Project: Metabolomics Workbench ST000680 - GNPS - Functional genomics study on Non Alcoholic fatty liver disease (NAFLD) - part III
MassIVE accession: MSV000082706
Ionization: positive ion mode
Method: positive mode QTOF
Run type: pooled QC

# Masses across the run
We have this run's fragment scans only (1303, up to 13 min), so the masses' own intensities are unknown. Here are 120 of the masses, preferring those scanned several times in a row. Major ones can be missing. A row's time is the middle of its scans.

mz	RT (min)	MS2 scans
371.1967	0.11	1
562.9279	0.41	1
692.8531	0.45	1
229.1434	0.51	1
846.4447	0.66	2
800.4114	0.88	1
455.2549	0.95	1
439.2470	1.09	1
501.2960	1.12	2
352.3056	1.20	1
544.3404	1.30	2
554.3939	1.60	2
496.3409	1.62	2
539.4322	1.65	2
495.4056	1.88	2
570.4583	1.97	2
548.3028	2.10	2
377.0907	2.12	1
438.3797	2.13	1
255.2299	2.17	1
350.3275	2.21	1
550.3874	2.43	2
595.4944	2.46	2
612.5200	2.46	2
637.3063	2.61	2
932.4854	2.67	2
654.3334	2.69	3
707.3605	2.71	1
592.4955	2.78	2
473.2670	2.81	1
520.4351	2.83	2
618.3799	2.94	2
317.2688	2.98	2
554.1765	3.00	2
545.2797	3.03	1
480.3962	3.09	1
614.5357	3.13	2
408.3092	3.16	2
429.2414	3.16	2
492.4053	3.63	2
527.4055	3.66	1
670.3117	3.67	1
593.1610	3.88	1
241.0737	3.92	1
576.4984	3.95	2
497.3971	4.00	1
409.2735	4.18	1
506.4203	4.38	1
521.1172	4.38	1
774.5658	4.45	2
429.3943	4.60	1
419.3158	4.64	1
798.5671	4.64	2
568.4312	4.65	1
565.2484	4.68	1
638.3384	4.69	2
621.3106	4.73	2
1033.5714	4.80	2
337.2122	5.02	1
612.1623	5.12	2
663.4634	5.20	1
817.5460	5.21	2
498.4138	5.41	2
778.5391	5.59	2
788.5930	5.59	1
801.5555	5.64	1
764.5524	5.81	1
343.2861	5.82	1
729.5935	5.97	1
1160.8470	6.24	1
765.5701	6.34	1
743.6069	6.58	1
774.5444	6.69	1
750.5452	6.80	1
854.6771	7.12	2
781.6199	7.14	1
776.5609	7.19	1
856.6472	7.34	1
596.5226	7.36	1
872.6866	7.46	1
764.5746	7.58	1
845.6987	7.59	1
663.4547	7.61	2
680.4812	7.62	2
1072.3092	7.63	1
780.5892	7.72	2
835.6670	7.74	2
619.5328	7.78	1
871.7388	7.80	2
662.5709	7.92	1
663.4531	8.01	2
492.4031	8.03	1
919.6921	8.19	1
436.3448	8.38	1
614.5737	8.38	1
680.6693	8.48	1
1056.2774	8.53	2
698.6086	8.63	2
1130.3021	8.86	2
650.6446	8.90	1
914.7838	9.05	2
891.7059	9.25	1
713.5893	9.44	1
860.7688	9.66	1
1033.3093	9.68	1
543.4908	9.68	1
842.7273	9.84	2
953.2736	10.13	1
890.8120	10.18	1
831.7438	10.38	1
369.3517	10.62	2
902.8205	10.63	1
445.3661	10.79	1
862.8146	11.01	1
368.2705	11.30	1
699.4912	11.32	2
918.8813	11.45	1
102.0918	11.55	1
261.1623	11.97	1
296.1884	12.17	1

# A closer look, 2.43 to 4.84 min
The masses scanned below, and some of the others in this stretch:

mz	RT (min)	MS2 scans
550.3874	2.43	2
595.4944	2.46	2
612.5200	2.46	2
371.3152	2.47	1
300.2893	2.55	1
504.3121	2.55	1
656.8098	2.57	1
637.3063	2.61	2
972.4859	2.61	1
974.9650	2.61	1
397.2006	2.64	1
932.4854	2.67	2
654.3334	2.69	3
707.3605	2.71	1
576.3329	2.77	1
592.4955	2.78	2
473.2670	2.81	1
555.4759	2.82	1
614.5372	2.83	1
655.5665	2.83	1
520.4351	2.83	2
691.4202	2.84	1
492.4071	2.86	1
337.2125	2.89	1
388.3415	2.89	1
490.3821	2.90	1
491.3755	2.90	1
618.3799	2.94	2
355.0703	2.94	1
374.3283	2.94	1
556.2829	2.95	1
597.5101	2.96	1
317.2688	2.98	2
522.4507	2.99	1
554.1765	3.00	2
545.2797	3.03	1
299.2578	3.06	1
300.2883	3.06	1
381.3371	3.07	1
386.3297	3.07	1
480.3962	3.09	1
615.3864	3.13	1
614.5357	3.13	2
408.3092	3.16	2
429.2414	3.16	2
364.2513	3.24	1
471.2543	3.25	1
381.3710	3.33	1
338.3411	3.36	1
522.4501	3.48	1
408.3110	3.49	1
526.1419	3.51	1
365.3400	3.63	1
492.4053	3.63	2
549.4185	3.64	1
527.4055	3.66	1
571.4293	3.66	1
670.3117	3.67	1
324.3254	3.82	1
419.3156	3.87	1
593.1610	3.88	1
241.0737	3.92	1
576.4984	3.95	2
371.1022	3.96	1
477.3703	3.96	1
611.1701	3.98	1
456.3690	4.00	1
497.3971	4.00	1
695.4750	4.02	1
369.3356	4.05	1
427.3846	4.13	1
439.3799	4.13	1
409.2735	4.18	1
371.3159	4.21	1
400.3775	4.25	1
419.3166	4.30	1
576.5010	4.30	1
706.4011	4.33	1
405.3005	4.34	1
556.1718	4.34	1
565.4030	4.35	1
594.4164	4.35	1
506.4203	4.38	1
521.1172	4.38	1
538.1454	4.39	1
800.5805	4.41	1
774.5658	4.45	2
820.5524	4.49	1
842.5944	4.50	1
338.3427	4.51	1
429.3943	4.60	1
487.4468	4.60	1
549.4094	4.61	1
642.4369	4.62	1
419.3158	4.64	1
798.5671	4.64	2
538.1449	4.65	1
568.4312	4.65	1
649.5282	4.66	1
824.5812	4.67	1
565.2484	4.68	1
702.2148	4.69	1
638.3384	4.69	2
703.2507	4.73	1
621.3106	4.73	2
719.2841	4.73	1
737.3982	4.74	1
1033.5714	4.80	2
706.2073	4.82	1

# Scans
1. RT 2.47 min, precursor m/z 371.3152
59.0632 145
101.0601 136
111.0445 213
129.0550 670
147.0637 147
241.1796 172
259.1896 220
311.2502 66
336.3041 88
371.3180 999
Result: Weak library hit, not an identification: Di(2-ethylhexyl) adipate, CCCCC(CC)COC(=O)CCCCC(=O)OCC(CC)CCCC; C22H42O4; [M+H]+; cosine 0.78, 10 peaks. Ranked ion formulas (unconfirmed): C22H43O4+, score 0.65. The first would be C22H42O4 as [M+H]+. If C22H43O4+: fragments: 259.1896 C14H27O4+, 241.1796 C14H25O3+, 129.0550 C6H9O3+, 111.0445 C6H7O2+, 101.0601 C5H9O2+.

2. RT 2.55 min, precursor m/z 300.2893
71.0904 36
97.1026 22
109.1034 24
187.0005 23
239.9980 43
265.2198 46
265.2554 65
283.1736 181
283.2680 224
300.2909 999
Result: Best ion formula, uncertain: C18H38NO2+.

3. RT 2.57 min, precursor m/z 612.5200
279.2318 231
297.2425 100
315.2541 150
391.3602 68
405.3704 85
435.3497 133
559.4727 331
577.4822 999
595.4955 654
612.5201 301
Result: Ion C36H70NO6+, likely [M+NH4]+ of C36H66O6; structure open. (p = 0.86).
Annotated peaks: 279.2318: C18H31O2+; 297.2425: C18H33O3+; 315.2541: C18H35O4+; 405.3704: C27H49O2+; 559.4727: C36H63O4+ loss of 2 H2O + NH3; 577.4822: C36H65O5+ loss of H2O + NH3; 595.4955: C36H67O6+ loss of NH3; 612.5201: precursor

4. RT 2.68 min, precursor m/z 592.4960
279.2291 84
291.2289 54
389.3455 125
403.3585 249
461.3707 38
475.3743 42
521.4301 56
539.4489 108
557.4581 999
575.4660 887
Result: Ion C36H66NO5+, likely [M+NH4]+ of C36H62O5; structure open. (p = 0.92).
Annotated peaks: 403.3585: C27H47O2+; 557.4581: C36H61O4+ loss of H2O + NH3; 575.4660: C36H63O5+ loss of NH3

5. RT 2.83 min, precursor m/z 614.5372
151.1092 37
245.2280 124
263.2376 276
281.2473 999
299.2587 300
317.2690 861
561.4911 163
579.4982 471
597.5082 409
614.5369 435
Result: Ion C36H72NO6+, likely [M+NH4]+ of C36H68O6; structure open. (p = 0.90).
Annotated peaks: 263.2376: C18H31O+; 281.2473: C18H33O2+; 299.2587: C18H35O3+; 317.2690: C18H37O4+; 579.4982: C36H67O5+ loss of H2O + NH3; 597.5082: C36H69O6+ loss of NH3; 614.5369: precursor

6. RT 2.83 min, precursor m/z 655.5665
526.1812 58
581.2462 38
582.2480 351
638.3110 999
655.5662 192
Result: Best ion formula, uncertain: C38H75N2O6+. This ion alone may not settle the call. Some main peaks are unassigned, so the spectrum may be mixed.

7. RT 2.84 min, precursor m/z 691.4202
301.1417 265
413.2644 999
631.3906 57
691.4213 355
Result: Ion C40H60NaO8+, likely [M+Na]+ of C40H60O8; structure open. (p = 0.74).
Annotated peaks: 413.2644: C24H38NaO4+; 691.4213: precursor

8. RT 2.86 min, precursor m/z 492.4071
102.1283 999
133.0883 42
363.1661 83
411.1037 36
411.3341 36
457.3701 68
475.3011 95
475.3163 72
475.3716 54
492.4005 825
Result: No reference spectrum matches. Ranked ion formulas (unconfirmed): C30H54NO4+, score 0.12. By mass alone: 102.1283 C6H16N+.

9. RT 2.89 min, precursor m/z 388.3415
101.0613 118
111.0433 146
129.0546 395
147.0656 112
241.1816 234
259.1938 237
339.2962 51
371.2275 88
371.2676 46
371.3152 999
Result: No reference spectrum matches. Ranked ion formulas (unconfirmed): C22H46NO4+, score 0.85. If C22H46NO4+: peaks explained: 371.3152 C22H43O4+, 147.0656 C6H11O4+, 129.0546 C6H9O3+, 111.0433 C6H7O2+. Losses from the precursor: NH3 to 371.3152.

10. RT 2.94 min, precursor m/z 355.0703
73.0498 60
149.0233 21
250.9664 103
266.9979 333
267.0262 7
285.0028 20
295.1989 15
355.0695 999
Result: Likely siloxane background ion. (p = 0.95)

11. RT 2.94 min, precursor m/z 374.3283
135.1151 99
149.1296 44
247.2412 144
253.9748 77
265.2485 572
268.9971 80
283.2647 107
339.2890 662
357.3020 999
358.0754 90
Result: Best ion formula, uncertain: C21H44NO4+. This ion alone may not settle the call.

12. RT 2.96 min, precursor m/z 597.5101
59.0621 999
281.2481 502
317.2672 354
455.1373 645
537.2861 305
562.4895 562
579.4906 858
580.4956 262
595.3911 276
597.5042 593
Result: Best ion formula, uncertain: C36H69O6+. This ion alone may not settle the call.

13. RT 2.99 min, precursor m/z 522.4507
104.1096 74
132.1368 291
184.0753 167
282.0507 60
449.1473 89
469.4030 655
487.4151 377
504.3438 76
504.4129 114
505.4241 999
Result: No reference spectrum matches. Ranked ion formulas (unconfirmed): C32H60NO4+, score 0.91. If C32H60NO4+: fragment formulas: 505.4241 C32H57O4+, 487.4151 C32H55O3+, 469.4030 C32H53O2+. Losses from the precursor: NH3 to 505.4241.

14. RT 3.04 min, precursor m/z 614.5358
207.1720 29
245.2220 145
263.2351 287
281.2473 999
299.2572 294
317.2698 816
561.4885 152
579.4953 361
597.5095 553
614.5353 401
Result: Ion C36H72NO6+, likely [M+NH4]+ of C36H68O6; structure open. (p = 0.90).
Annotated peaks: 281.2473: C18H33O2+; 299.2572: C18H35O3+; 317.2698: C18H37O4+; 561.4885: C36H65O4+ loss of 2 H2O + NH3; 579.4953: C36H67O5+ loss of H2O + NH3; 597.5095: C36H69O6+ loss of NH3; 614.5353: precursor

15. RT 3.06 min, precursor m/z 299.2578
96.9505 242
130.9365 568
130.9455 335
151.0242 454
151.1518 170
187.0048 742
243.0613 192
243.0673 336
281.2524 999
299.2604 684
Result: Best ion formula, uncertain: C18H35O3+. A better scan would help confirm this. Some main peaks are unassigned, so the spectrum may be mixed.

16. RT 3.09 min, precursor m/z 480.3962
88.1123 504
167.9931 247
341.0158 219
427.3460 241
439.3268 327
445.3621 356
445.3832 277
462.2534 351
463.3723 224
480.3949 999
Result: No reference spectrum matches. Formula: undetermined. By mass alone: 88.1123 C5H14N+.

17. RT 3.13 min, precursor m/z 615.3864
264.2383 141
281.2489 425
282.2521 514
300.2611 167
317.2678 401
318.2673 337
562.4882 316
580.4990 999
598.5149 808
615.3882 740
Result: Best ion formula, uncertain: C34H56NaO8+. This ion alone may not settle the call.

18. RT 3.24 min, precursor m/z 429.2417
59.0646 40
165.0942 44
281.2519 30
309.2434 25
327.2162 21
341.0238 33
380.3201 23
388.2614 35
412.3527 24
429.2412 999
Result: Best ion formula, uncertain: C24H38KO4+. This ion alone may not settle the call.

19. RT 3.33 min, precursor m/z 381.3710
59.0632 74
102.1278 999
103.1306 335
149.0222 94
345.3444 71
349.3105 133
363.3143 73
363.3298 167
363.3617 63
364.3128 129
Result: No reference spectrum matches. Formula: undetermined. By mass alone: 102.1278 C6H16N+.

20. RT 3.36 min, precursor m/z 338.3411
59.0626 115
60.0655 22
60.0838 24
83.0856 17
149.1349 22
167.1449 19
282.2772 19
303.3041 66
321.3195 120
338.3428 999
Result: Ion formula C22H44NO+; adduct and structure open. A better scan would help confirm this.

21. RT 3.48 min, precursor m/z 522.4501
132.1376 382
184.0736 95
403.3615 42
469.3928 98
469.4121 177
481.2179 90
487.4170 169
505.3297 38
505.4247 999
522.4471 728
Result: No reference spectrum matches. Ranked ion formulas (unconfirmed): C32H60NO4+, score 0.56. By mass alone: 132.1376 C7H18NO+.

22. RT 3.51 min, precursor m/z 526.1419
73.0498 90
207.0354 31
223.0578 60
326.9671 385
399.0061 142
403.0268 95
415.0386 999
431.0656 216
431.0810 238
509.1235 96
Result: Likely siloxane background ion. (p = 0.95)

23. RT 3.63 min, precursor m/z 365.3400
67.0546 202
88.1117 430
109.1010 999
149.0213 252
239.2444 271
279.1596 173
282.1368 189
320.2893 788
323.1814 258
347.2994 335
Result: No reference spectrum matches. Formula: undetermined. By mass alone: 109.1010 C8H13+, 88.1117 C5H14N+, 67.0546 C5H7+.

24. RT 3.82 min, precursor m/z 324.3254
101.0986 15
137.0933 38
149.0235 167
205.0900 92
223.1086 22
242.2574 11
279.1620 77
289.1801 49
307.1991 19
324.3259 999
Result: Best ion formula, uncertain: C21H42NO+. May be an in-source fragment.

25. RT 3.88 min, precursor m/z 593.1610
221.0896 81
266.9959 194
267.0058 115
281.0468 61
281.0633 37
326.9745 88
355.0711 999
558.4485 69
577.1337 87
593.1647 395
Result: Likely siloxane background ion. (p = 0.95)

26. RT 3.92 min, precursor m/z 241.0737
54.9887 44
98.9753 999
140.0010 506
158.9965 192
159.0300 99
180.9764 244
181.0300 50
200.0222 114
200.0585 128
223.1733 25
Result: Likely metal adduct ion. (p = 0.86)

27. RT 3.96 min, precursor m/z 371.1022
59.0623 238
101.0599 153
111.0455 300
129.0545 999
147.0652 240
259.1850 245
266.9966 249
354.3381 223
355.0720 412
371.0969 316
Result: Likely siloxane background ion. (p = 0.95)

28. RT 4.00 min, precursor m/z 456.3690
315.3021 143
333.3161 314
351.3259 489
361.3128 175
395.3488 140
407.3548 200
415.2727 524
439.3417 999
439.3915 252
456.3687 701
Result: Best ion formula, uncertain: C26H50NO5+. The call may need more than this one scan. (p = 0.52).
Annotated peaks: 333.3161: C23H41O+; 351.3259: C23H43O2+; 439.3417: C26H47O5+ loss of NH3; 456.3687: precursor

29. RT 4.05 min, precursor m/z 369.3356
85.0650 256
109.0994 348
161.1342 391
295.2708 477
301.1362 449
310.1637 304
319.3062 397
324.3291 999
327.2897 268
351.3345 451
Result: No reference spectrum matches. Formula: undetermined. By mass alone: 85.0650 C5H9O+.

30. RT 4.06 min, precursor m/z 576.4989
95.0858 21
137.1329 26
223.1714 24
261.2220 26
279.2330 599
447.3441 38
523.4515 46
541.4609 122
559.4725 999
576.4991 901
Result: Ion C36H66NO4+, likely [M+NH4]+ of C36H62O4; structure open. (p = 0.98). Class: Fatty Acyls.
Annotated peaks: 279.2330: C18H31O2+; 523.4515: C36H59O2+ loss of 2 H2O + NH3; 541.4609: C36H61O3+ loss of H2O + NH3; 559.4725: C36H63O4+ loss of NH3; 576.4991: precursor

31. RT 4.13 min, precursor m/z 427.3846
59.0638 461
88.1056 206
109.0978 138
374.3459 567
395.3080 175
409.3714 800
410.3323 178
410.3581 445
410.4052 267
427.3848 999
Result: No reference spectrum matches. Formula: undetermined. Losses from the precursor: NH3 to 410.3581, H2O to 409.3714.

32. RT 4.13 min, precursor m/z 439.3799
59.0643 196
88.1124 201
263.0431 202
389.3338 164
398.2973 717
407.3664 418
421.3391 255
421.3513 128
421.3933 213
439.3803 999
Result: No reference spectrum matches. Formula: undetermined. By mass alone: 88.1124 C5H14N+.

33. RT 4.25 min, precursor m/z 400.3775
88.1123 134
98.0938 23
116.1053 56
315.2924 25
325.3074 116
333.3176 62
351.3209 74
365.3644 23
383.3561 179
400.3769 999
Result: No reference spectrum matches. Formula: undetermined. By mass alone: 88.1123 C5H14N+.

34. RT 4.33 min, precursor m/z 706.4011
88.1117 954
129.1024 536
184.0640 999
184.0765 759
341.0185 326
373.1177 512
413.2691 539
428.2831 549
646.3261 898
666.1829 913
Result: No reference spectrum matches. Formula: undetermined. By mass alone: 129.1024 C6H13N2O+, 88.1117 C5H14N+.

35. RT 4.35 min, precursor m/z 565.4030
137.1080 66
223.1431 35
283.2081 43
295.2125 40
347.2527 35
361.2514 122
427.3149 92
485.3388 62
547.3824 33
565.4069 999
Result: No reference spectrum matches. Formula: undetermined. By mass alone: 137.1080 C8H13N2+.

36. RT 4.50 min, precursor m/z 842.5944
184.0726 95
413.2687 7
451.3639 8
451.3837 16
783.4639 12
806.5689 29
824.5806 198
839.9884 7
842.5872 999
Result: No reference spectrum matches. Formula: undetermined. Losses from the precursor: H2O to 824.5806, 2 H2O to 806.5689.

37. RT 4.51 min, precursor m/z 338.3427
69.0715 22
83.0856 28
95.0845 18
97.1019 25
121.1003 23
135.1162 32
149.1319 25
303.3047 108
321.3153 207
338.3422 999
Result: Ion formula C22H44NO+; adduct and structure open. (p = 1.00).
Annotated peaks: 83.0856: C6H11+; 95.0845: C7H11+; 97.1019: C7H13+; 121.1003: C9H13+; 135.1162: C10H15+; 149.1319: C11H17+; 303.3047: C22H39+ loss of H2O + NH3; 321.3153: C22H41O+ loss of NH3; 338.3422: precursor

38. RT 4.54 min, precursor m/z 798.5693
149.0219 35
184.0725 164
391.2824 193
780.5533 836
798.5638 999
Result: Ion C44H81NO9P+, likely [M+H]+ of C44H80NO9P; structure open. (p = 0.91).
Annotated peaks: 184.0725: C5H15NO4P+; 391.2824: C24H39O4+; 780.5533: C44H79NO8P+ loss of H2O; 798.5638: precursor

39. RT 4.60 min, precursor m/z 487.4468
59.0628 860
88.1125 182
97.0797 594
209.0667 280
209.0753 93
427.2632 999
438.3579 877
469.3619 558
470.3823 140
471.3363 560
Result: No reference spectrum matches. Formula: undetermined. By mass alone: 88.1125 C5H14N+.

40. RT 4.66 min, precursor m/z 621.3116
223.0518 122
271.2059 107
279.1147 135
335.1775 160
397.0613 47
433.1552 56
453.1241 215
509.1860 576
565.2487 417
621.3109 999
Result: Ion C33H51O7P2+, likely [M+H]+ of C33H50O7P2; structure open. (p = 0.95). Class: Benzene and substituted derivatives.
Annotated peaks: 223.0518: C11H12O3P+; 271.2059: C19H27O+; 279.1147: C15H20O3P+; 397.0613: C17H19O7P2+; 433.1552: C19H31O7P2+; 453.1241: C21H27O7P2+; 509.1860: C25H35O7P2+; 565.2487: C29H43O7P2+ loss of C4H8; 621.3109: precursor

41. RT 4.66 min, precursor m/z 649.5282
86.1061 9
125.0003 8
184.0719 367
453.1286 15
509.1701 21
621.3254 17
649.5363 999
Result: [M+H]+ of SM 30:0;O2, C35H73N2O6P (rule-based lipid annotation).

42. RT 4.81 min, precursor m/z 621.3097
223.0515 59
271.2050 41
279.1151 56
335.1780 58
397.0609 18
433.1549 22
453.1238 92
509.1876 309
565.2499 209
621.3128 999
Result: Ion C33H51O7P2+, likely [M+H]+ of C33H50O7P2; structure open. (p = 0.94). Class: Benzene and substituted derivatives.
Annotated peaks: 223.0515: C11H12O3P+; 271.2050: C19H27O+; 397.0609: C17H19O7P2+; 433.1549: C19H31O7P2+; 453.1238: C21H27O7P2+; 565.2499: C29H43O7P2+ loss of C4H8; 621.3128: precursor

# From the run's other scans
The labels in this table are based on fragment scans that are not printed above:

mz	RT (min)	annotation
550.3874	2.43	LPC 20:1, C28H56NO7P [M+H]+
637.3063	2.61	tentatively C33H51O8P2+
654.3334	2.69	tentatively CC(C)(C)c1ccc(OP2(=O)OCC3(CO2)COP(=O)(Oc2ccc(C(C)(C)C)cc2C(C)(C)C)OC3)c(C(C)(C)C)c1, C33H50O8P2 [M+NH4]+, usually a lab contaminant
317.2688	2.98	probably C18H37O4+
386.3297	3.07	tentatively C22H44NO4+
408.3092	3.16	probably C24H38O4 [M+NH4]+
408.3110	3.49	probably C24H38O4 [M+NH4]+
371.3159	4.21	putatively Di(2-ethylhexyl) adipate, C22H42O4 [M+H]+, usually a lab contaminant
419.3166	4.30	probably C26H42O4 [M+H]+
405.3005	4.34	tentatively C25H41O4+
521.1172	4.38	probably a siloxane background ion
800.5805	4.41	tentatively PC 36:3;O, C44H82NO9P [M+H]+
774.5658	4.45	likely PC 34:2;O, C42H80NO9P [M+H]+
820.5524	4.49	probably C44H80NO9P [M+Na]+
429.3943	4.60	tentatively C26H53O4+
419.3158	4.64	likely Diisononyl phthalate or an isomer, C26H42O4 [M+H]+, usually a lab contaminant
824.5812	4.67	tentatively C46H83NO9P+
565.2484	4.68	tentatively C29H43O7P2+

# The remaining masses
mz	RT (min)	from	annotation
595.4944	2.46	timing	probably [M+H]+ of the molecule that gives 612.5200 (C36H66O6)
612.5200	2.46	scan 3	probably C36H66O6 [M+NH4]+
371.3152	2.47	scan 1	unlabelled
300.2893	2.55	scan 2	tentatively C18H38NO2+
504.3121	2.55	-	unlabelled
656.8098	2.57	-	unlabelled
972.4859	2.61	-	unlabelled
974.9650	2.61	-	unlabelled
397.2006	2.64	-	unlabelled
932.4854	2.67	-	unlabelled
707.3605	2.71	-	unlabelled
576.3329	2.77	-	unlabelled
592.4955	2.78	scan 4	probably C36H62O5 [M+NH4]+
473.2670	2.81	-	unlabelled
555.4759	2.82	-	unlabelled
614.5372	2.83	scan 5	probably C36H68O6 [M+NH4]+
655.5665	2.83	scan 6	tentatively C38H75N2O6+ (the spectrum may be mixed)
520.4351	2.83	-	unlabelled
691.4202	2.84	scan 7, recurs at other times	probably C40H60O8 [M+Na]+ (perhaps background, or a peak's tail)
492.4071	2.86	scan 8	unlabelled
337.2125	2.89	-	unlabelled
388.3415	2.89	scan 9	unlabelled
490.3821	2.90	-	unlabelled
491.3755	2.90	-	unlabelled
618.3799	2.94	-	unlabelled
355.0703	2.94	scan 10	probably a siloxane background ion
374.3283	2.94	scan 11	tentatively C21H44NO4+
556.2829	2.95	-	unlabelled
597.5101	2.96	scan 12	tentatively C36H69O6+
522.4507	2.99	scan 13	unlabelled
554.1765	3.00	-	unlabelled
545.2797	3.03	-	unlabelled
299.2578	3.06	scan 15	tentatively C18H35O3+ (the spectrum may be mixed)
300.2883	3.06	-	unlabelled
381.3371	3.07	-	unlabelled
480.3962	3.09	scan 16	unlabelled
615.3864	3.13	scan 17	tentatively C34H56NaO8+
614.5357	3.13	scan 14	probably C36H68O6 [M+NH4]+
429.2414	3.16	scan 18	tentatively C24H38KO4+
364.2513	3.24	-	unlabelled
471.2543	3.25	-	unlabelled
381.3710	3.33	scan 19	unlabelled
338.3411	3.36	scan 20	probably C22H44NO+
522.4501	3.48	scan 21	unlabelled
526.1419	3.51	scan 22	probably a siloxane background ion
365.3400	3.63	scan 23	unlabelled
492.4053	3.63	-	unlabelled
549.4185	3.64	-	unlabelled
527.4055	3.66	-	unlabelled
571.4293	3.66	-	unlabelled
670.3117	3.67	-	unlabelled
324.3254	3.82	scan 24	tentatively C21H42NO+
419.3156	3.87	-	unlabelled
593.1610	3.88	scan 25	probably a siloxane background ion
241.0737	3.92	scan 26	probably a metal adduct ion
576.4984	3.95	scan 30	probably C36H62O4 [M+NH4]+
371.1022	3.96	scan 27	probably a siloxane background ion
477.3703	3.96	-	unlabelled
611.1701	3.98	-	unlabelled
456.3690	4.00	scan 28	tentatively C26H50NO5+
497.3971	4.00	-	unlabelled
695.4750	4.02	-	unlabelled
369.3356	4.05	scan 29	unlabelled
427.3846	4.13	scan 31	unlabelled
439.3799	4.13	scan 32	unlabelled
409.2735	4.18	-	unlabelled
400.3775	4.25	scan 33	unlabelled
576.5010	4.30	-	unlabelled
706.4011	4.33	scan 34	unlabelled
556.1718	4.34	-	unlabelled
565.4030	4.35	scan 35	unlabelled
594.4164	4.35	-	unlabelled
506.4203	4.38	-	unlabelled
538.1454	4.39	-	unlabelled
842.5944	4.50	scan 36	unlabelled
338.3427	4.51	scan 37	C22H44NO+
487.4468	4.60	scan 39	unlabelled
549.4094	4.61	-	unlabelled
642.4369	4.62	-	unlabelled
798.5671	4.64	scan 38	probably C44H80NO9P [M+H]+
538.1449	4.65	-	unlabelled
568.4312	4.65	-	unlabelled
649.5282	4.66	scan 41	SM 30:0;O2, C35H73N2O6P [M+H]+
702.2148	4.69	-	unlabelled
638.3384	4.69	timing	probably [M+NH4]+ of the molecule that gives 621.3106 (C33H50O7P2)
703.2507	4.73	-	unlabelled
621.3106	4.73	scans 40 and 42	probably C33H50O7P2 [M+H]+
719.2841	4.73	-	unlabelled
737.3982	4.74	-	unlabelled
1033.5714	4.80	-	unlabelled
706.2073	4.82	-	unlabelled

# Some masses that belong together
- At 2.46 min, 2 masses probably come from one molecule, C36H66O6: 612.5200 [M+NH4]+ and 595.4944 [M+H]+.
- At 4.73 min, 2 masses probably come from one molecule, C33H50O7P2: 621.3106 [M+H]+ and 638.3384 [M+NH4]+.